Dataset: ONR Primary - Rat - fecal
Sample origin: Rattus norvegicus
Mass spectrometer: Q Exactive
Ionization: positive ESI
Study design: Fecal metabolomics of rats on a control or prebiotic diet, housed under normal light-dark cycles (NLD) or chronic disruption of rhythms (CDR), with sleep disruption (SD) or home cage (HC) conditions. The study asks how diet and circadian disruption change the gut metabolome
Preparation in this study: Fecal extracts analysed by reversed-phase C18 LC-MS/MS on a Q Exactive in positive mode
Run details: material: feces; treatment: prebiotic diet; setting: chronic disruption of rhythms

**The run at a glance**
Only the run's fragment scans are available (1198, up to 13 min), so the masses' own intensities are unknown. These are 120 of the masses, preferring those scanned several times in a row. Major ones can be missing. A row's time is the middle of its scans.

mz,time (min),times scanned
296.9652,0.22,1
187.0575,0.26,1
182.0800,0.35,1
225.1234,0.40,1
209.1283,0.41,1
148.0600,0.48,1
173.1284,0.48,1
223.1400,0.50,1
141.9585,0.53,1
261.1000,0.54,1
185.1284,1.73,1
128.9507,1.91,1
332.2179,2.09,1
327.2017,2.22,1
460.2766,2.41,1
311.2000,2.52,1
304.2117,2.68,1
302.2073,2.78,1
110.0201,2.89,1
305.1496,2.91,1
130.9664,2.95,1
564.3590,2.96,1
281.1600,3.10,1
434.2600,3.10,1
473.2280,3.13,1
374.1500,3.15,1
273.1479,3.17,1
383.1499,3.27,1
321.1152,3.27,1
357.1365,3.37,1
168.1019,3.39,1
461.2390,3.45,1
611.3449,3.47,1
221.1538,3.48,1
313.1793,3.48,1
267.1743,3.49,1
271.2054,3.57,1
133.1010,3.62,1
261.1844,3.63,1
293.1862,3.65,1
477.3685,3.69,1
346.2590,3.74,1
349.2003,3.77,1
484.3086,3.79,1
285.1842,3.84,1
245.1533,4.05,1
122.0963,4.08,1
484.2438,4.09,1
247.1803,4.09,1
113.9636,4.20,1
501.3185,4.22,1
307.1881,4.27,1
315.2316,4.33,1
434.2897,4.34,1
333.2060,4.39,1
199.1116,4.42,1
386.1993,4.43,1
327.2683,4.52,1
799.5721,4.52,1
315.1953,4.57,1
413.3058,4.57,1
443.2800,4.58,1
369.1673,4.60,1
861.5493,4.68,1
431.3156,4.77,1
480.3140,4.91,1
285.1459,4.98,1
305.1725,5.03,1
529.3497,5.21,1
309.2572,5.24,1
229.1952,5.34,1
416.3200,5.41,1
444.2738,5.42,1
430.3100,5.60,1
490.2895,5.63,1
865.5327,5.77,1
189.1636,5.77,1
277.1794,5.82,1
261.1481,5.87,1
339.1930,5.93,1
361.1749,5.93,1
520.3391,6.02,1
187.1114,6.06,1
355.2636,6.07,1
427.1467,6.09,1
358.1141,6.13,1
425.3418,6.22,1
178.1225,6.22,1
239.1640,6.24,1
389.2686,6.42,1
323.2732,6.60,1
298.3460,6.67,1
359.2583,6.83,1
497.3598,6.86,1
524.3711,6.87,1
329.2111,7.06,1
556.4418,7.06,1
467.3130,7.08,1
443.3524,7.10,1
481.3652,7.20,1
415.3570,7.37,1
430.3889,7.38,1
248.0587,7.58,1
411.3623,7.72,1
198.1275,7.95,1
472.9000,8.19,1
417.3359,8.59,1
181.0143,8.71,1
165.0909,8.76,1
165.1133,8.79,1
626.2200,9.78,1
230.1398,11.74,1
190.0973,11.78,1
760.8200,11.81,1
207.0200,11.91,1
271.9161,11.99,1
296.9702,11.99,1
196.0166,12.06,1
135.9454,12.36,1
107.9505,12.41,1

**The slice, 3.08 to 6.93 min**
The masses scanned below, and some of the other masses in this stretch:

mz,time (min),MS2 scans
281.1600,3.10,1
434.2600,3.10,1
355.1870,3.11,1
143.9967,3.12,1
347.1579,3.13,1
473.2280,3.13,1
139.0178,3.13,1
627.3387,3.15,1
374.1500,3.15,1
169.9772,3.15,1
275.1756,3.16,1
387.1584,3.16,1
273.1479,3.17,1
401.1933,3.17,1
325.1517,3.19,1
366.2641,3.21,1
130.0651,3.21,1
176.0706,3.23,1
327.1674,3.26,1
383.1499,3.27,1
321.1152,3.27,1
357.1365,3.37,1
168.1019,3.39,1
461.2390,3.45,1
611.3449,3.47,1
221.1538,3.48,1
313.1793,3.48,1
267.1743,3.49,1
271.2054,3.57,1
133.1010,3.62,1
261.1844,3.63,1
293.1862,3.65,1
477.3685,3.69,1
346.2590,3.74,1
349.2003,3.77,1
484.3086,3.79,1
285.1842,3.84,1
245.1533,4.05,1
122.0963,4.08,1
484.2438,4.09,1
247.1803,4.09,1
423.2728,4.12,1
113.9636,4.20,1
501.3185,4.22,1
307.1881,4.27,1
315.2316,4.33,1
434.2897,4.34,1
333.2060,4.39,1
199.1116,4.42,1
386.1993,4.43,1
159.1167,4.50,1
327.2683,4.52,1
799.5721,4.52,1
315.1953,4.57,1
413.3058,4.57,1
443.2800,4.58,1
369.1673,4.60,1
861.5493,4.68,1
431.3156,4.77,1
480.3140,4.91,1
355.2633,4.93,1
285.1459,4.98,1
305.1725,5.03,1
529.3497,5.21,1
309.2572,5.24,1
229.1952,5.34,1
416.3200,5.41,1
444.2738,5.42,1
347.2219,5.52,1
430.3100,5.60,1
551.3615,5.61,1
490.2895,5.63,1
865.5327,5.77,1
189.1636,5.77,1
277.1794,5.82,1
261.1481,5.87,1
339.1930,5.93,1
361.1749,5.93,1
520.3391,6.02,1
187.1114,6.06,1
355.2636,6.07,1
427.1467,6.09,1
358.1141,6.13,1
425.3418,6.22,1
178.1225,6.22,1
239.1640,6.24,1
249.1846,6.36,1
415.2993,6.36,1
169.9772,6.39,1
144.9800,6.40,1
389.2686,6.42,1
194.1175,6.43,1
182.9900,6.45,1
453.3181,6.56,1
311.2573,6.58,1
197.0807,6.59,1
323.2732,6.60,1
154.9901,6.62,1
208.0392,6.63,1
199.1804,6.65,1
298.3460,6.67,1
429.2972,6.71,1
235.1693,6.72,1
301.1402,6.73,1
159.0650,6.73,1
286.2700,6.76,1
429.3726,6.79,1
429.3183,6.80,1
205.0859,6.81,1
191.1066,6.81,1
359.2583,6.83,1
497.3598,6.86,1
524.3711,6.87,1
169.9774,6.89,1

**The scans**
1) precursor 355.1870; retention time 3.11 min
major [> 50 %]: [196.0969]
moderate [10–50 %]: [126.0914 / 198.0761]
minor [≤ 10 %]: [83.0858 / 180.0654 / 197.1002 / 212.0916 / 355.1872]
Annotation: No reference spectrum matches. Tentative formulas, best first: C17H27N2O6+, score 0.35. Fragments with one fitting formula: 126.0914 C7H12NO+.

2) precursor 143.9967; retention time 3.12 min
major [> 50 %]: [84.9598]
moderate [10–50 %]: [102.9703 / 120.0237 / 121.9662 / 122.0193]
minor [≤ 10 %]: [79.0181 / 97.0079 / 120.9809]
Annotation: Likely inorganic or metal-containing ion. A better scan would help confirm this.

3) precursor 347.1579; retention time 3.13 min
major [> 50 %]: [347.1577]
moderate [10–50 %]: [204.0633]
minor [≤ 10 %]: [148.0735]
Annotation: Tentative composition C16H24N2NaO5+. A better scan would help confirm this.
Peaks:
  347.1577 = C16H24N2NaO5+ precursor
  204.0633 = C9H11NNaO3+
  148.0735 = C7H11NNaO+

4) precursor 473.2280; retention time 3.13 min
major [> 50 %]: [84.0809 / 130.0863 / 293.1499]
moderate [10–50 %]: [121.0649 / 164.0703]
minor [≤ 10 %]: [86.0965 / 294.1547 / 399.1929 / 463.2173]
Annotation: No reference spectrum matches. Tentative formulas, best first: C25H33N2O7+, score 0.73. Assuming C25H33N2O7+: fragments: 399.1929 C22H27N2O5+, 293.1499 C15H21N2O4+, 164.0703 C9H10NO2+, 130.0863 C6H12NO2+, 121.0649 C8H9O+, 86.0965 C5H12N+, 84.0809 C5H10N+.

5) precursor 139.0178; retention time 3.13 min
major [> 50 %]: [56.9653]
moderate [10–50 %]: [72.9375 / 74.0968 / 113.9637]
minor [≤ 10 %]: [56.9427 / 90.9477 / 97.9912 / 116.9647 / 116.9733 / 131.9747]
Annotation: Likely inorganic or metal-containing ion.

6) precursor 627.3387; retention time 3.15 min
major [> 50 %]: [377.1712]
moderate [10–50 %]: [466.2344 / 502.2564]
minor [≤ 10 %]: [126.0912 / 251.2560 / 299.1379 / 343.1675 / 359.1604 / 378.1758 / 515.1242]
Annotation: Tentative composition C33H47N4O8+.
Peaks:
  502.2564 = C26H36N3O7+
  466.2344 = C26H32N3O5+
  377.1712 = C19H25N2O6+
  359.1604 = C19H23N2O5+
  126.0912 = C7H12NO+

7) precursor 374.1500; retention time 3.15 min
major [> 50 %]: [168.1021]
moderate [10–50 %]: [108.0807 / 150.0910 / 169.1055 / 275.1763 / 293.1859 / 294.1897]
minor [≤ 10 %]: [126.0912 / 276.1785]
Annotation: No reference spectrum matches. No formula scored well. Fragments with one fitting formula: 126.0912 C7H12NO+, 108.0807 C7H10N+.

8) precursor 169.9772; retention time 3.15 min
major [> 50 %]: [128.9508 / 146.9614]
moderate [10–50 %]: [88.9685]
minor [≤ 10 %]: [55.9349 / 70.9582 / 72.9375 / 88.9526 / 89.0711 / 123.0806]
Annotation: Likely inorganic or metal-containing ion.

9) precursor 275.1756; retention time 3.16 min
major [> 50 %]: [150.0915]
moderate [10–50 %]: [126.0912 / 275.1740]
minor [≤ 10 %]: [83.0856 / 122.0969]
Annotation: Likely formula C16H22N2O2 ([M+H]+, ion C16H23N2O2+).
Peaks:
  275.1740 = C16H23N2O2+ precursor
  150.0915 = C9H12NO+
  126.0912 = C7H12NO+
  122.0969 = C8H12N+
  83.0856 = C6H11+

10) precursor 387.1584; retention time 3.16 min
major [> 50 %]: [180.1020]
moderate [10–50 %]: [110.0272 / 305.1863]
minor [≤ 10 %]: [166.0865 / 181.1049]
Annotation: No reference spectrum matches. Tentative formulas, best first: C17H27N2O6S+, score 0.22.

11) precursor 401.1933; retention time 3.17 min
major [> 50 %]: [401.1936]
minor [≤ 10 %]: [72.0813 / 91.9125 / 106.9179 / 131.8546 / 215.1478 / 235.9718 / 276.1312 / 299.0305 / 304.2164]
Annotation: Tentative composition C21H30NaO6+. A better scan would help confirm this.

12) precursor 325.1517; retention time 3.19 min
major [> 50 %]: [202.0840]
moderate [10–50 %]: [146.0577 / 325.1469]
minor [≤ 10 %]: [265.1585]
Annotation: Tentative composition C14H21N4O5+. May be an in-source fragment.

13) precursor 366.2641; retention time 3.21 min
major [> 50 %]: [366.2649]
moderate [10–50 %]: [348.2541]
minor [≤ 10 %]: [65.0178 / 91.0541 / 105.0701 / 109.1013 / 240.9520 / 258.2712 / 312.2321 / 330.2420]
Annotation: Likely formula C21H35NO4 ([M+H]+, ion C21H36NO4+).
Peaks:
  366.2649 = C21H36NO4+ precursor
  348.2541 = C21H34NO3+ loss of H2O
  330.2420 = C21H32NO2+ loss of 2 H2O
  312.2321 = C21H30NO+ loss of 3 H2O
  109.1013 = C8H13+
  105.0701 = C8H9+
  91.0541 = C7H7+

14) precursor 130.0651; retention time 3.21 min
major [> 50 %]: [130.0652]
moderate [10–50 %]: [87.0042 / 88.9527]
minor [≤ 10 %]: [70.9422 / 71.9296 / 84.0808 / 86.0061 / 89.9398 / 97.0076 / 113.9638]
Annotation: Composition C9H8N+; not identified further. May be an in-source fragment.

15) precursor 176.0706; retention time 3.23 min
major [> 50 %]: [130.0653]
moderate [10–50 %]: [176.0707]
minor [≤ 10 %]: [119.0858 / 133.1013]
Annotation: [M+H]+ of C10H9NO2, probably Indole-3-acetic acid, O=C(O)Cc1c[nH]c2ccccc12. Class: Indoles and derivatives.
Peaks:
  176.0707 = C10H10NO2+ precursor
  130.0653 = C9H8N+ indolylmethyl (quinolinium)
Chance of each structure for C10H9NO2 [M+H]+:
  Indole-3-acetic acid, O=C(O)Cc1c[nH]c2ccccc12, p=0.76
  something else, p=0.24

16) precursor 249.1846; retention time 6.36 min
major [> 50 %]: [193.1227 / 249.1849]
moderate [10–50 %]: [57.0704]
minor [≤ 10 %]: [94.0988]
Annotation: Likely formula C16H24O2 ([M+H]+, ion C16H25O2+).
Peaks:
  249.1849 = C16H25O2+ precursor
  193.1227 = C12H17O2+ loss of C4H8
  57.0704 = C4H9+
Chance of each structure for C16H24O2 [M+H]+:
  3',5'-Bis(tert-butyl)-4'-hydroxyacetophenone, CC(=O)c1cc(C(C)(C)C)c(O)c(C(C)(C)C)c1, p=0.49
  4-tert-butyl-3-methoxy-2-(3-methylbut-2-enyl)phenol, COc1c(C(C)(C)C)ccc(O)c1CC=C(C)C, p=0.18
  1-(3,5-ditert-butyl-2-hydroxyphenyl)ethanone, CC(=O)c1cc(C(C)(C)C)cc(C(C)(C)C)c1O, p=0.04
  something else, p=0.29

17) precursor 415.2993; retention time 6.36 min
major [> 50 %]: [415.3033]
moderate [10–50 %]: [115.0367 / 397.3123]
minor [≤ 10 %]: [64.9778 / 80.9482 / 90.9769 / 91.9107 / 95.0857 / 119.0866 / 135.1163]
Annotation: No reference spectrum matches. No formula scored well. Fragments with one fitting formula: 135.1163 C10H15+, 95.0857 C7H11+.

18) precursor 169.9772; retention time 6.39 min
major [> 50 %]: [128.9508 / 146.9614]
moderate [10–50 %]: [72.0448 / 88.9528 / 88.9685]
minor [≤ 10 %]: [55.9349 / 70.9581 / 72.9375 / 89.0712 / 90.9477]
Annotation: Likely inorganic or metal-containing ion.

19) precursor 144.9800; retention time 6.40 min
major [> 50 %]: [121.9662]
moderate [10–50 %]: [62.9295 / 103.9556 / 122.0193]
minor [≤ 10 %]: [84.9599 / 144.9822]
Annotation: Likely inorganic or metal-containing ion.

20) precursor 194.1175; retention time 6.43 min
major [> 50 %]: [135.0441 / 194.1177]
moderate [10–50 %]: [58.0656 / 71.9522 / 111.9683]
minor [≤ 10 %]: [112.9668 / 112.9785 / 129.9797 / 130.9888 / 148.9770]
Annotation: Likely formula C11H16NO2 ([M]+, ion C11H16NO2+).
Peaks:
  194.1177 = C11H16NO2+ precursor
  135.0441 = C8H7O2+ loss of C3H9N
  58.0656 = C3H8N+
Chance of each structure for C11H16NO2 [M]+:
  (4-carboxyphenyl)methyl-trimethylazanium, C[N+](C)(C)Cc1ccc(C(=O)O)cc1, p=0.48
  (3-carboxyphenyl)methyl-trimethylazanium, C[N+](C)(C)Cc1cccc(C(=O)O)c1, p=0.03
  something else, p=0.49

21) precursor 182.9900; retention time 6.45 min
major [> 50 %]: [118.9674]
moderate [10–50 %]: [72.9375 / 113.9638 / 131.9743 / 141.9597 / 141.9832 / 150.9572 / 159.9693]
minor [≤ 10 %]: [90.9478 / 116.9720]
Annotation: Likely inorganic or metal-containing ion.

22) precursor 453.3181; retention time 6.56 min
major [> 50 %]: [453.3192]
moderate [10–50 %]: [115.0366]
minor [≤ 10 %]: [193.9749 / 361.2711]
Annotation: Likely formula C24H46O6 ([M+Na]+, ion C24H46NaO6+).
Peaks:
  453.3192 = C24H46NaO6+ precursor
  361.2711 = C21H38NaO3+ loss of C3H8O3
  115.0366 = C3H8NaO3+

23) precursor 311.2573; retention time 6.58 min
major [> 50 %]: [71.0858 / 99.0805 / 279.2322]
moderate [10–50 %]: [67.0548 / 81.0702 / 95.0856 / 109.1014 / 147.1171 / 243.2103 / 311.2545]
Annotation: A weak lead: FA 18:2;O methyl ester, C19H34O3, [M+H]+.
Peaks:
  279.2322 = C18H31O2+ loss of CH4O
  243.2103 = C18H27+
  147.1171 = C11H15+
  109.1014 = C8H13+
  99.0805 = C6H11O+
  95.0856 = C7H11+
  81.0702 = C6H9+
  71.0858 = C5H11+
  67.0548 = C5H7+

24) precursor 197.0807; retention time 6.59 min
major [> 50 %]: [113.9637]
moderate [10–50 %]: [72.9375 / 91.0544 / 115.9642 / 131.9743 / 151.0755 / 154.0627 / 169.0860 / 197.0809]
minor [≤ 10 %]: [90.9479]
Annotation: Likely formula C10H12O4 ([M+H]+, ion C10H13O4+). Much of the strong signal is not assigned to this ion.

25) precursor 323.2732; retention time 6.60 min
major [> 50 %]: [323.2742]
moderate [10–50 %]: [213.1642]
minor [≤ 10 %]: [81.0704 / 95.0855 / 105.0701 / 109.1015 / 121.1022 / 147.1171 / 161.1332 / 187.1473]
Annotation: Tentative composition C24H35+.
Peaks:
  323.2742 = C24H35+ precursor
  213.1642 = C16H21+
  187.1473 = C14H19+
  161.1332 = C12H17+
  147.1171 = C11H15+
  121.1022 = C9H13+
  109.1015 = C8H13+
  105.0701 = C8H9+
  95.0855 = C7H11+
  81.0704 = C6H9+

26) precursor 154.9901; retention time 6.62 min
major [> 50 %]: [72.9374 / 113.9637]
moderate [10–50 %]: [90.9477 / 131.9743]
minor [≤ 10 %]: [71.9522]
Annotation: Likely inorganic or metal-containing ion.

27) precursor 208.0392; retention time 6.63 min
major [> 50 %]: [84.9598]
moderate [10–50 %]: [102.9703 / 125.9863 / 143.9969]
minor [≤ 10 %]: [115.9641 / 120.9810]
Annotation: Probably not a sample metabolite as such: calcium adduct ion, CaC7H10N3O2+.

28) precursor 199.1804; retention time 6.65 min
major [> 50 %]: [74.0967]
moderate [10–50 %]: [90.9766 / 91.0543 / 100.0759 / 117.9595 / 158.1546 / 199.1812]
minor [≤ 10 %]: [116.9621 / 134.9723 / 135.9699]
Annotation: Tentative composition C11H23N2O+. Class: Organic carbonic acids and derivatives.
Peaks:
  199.1812 = C11H23N2O+ precursor
  158.1546 = C9H20NO+ loss of C2H3N
  100.0759 = C5H10NO+ loss of C6H13N
  91.0543 = C7H7+
  74.0967 = C4H12N+
Chance of each structure for C11H22N2O [M+H]+:
  3-cyclohexyl-1,1-diethylurea, CCN(CC)C(=O)NC1CCCCC1, p=0.49
  something else, p=0.51

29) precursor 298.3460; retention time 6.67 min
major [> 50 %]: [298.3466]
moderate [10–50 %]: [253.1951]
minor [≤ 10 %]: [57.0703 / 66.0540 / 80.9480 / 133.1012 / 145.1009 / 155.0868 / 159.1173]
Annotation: Tentative composition C20H44N+. A better scan would help confirm this.

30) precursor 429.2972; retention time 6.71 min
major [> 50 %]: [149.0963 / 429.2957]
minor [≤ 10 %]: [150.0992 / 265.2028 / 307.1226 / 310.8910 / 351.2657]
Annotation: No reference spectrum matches. No formula scored well. Fragments with one fitting formula: 149.0963 C10H13O+.

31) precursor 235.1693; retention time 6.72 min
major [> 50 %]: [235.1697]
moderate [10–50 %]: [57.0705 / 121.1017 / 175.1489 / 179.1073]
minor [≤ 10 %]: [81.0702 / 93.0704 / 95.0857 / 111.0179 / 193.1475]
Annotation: Likely formula C15H22O2 ([M+H]+, ion C15H23O2+).
Peaks:
  235.1697 = C15H23O2+ precursor
  179.1073 = C11H15O2+ loss of C4H8
  175.1489 = C13H19+ loss of C2H4O2
  121.1017 = C9H13+
  95.0857 = C7H11+
  93.0704 = C7H9+
  81.0702 = C6H9+
  57.0705 = C4H9+
Chance of each structure for C15H22O2 [M+H]+:
  3,5-Ditert-butyl-4-hydroxybenzaldehyde, CC(C)(C)c1cc(C=O)cc(C(C)(C)C)c1O, p=0.44
  3,5-Di-tert-butylsalicylaldehyde, CC(C)(C)c1cc(C=O)c(O)c(C(C)(C)C)c1, p=0.16
  3,5-Di-tert-butylbenzoic acid, CC(C)(C)c1cc(C(=O)O)cc(C(C)(C)C)c1, p=0.03
  something else, p=0.37

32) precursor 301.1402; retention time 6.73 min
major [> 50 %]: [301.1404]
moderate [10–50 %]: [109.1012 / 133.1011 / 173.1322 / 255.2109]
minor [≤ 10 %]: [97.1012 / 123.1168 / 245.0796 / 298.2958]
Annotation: Likely formula C16H22O4 ([M+Na]+, ion C16H22NaO4+).
Peaks:
  301.1404 = C16H22NaO4+ precursor
  245.0796 = C12H14NaO4+ loss of C4H8
  173.1322 = C13H17+
  133.1011 = C10H13+
  123.1168 = C9H15+
  109.1012 = C8H13+
  97.1012 = C7H13+
Chance of each structure for C16H22O4 [M+Na]+:
  Dibutyl phthalate, CCCCOC(=O)c1ccccc1C(=O)OCCCC, p=0.30
  something else, p=0.70

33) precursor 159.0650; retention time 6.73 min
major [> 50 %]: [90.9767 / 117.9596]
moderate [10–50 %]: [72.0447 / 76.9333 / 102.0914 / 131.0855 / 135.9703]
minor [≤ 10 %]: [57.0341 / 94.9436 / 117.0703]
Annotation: Likely inorganic or metal-containing ion.

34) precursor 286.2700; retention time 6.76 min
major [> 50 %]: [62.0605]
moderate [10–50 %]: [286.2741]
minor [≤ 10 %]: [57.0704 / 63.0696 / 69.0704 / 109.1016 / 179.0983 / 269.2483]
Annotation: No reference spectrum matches. No formula scored well. Fragments with one fitting formula: 62.0605 C2H8NO+, 57.0704 C4H9+.

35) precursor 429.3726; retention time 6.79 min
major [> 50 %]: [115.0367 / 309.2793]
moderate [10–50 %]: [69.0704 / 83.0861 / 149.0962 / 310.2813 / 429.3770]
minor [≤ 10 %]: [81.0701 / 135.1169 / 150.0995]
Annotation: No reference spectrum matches. No formula scored well. Fragments with one fitting formula: 149.0962 C10H13O+, 135.1169 C10H15+, 83.0861 C6H11+, 81.0701 C6H9+, 69.0704 C5H9+.

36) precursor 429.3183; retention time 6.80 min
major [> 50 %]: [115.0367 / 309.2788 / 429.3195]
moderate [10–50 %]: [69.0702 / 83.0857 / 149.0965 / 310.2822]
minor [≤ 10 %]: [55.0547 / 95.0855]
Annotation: Composition C22H46NaO6+; not identified further. A better scan would help confirm this.
Peaks:
  429.3195 = C22H46NaO6+ precursor
  309.2788 = C20H37O2+
  149.0965 = C10H13O+
  115.0367 = C3H8NaO3+
  95.0855 = C7H11+
  83.0857 = C6H11+
  69.0702 = C5H9+
  55.0547 = C4H7+

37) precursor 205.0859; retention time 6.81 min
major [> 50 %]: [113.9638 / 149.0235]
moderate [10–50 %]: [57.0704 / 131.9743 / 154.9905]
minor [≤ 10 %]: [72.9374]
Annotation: Composition C12H13O3+; not identified further. Much of the strong signal is not assigned to this ion.

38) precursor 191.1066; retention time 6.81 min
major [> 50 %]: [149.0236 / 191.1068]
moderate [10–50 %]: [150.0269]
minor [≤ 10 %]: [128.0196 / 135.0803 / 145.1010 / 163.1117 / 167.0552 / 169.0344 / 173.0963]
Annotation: Composition C12H15O2+; not identified further. A better scan would help confirm this.

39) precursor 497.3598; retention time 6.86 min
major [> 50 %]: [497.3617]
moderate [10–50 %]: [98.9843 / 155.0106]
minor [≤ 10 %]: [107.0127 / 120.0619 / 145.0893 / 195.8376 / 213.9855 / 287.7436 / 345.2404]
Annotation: Tentative composition C30H50NaO4+. A better scan would help confirm this.
Peaks:
  497.3617 = C30H50NaO4+ precursor
  345.2404 = C20H34NaO3+
Chance of each structure for C30H50O4 [M+Na]+:
  Bryodulcosigenin, CC(CCC(O)C(C)(C)O)C1CCC2(C)C3CC=C4C(CCC(O)C4(C)C)C3(C)C(=O)CC12C, p=0.28
  something else, p=0.72

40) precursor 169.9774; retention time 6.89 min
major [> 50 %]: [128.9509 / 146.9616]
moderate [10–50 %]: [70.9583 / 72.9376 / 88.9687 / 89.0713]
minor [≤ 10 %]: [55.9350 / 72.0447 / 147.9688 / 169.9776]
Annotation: Likely inorganic or metal-containing ion.

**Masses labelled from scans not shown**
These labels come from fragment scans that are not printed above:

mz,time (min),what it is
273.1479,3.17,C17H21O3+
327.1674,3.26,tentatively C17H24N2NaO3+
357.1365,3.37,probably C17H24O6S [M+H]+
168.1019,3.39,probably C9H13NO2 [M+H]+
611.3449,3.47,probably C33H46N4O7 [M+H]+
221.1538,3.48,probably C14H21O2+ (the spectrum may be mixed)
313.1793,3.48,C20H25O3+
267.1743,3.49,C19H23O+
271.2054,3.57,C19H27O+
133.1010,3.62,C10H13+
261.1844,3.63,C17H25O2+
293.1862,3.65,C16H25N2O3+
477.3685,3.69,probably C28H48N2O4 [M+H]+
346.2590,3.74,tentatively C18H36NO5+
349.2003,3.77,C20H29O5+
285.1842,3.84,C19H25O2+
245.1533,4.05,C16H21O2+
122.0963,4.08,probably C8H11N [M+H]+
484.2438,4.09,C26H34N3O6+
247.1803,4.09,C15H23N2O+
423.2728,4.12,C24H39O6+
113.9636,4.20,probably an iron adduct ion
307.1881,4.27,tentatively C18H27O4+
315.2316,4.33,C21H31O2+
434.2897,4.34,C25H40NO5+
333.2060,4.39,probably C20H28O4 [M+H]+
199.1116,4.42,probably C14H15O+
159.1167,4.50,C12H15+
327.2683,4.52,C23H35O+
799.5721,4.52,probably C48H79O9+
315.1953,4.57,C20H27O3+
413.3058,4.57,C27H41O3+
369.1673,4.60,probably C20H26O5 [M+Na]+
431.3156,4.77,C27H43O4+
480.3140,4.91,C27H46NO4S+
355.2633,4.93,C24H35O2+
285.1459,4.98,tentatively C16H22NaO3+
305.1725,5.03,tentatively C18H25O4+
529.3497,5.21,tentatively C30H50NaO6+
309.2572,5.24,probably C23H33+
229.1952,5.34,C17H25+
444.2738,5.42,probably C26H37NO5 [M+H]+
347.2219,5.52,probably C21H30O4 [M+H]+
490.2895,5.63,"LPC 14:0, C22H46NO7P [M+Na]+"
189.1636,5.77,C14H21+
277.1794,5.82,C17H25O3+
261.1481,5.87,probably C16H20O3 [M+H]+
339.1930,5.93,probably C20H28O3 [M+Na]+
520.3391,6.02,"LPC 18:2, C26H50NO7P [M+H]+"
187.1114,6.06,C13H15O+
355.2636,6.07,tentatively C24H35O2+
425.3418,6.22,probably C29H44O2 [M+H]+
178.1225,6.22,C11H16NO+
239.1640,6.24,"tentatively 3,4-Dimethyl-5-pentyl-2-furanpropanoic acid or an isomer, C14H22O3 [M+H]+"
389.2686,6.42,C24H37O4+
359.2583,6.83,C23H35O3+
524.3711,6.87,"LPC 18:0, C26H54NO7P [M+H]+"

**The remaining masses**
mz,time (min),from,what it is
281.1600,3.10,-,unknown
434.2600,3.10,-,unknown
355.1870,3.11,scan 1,unknown
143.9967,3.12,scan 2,probably an inorganic or metal-containing ion
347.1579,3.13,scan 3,tentatively C16H24N2NaO5+
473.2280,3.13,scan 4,unknown
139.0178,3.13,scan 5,probably an inorganic or metal-containing ion
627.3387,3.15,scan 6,tentatively C33H47N4O8+
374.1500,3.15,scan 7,unknown
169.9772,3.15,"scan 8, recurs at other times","probably an inorganic or metal-containing ion (perhaps background, or a peak's tail)"
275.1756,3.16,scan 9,probably C16H22N2O2 [M+H]+
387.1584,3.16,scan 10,unknown
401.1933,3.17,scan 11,tentatively C21H30NaO6+
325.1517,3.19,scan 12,tentatively C14H21N4O5+
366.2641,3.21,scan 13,probably C21H35NO4 [M+H]+
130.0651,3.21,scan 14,probably C9H8N+
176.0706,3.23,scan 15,"likely Indole-3-acetic acid, C10H9NO2 [M+H]+"
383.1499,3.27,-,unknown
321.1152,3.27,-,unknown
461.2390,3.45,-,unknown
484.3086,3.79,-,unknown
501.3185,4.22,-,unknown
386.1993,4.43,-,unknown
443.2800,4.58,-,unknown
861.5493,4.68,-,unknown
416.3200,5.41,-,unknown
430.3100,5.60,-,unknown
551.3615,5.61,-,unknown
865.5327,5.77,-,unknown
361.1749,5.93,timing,probably [M+2Na-H]+ of the molecule that gives 339.1930 (C20H28O3)
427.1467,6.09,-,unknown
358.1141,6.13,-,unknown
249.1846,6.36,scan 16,probably C16H24O2 [M+H]+
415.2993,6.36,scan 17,unknown
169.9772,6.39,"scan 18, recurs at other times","probably an inorganic or metal-containing ion (perhaps background, or a peak's tail)"
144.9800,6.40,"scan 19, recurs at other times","probably an inorganic or metal-containing ion (perhaps background, or a peak's tail)"
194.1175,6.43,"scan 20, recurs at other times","probably C11H16NO2 [M]+ (perhaps background, or a peak's tail)"
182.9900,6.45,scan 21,probably an inorganic or metal-containing ion
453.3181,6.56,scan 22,probably C24H46O6 [M+Na]+
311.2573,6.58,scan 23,"tentatively FA 18:2;O methyl ester, C19H34O3 [M+H]+"
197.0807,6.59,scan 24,probably C10H12O4 [M+H]+ (the spectrum may be mixed)
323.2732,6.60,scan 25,tentatively C24H35+
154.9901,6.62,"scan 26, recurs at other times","probably an inorganic or metal-containing ion (perhaps background, or a peak's tail)"
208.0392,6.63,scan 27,probably a calcium adduct ion
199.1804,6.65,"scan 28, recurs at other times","tentatively C11H23N2O+ (perhaps background, or a peak's tail)"
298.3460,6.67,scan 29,tentatively C20H44N+
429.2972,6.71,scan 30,unknown
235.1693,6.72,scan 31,probably C15H22O2 [M+H]+
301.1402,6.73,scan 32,probably C16H22O4 [M+Na]+
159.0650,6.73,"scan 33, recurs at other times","probably an inorganic or metal-containing ion (perhaps background, or a peak's tail)"
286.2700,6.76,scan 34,unknown
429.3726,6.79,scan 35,unknown
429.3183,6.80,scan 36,probably C22H46NaO6+
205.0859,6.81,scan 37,probably C12H13O3+ (the spectrum may be mixed)
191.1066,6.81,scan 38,probably C12H15O2+
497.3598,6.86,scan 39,tentatively C30H50NaO4+
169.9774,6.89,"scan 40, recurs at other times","probably an inorganic or metal-containing ion (perhaps background, or a peak's tail)"

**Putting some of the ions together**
- At 5.93 min, 2 masses probably come from one molecule, C20H28O3: 339.1930 [M+Na]+ and 361.1749 [M+2Na-H]+.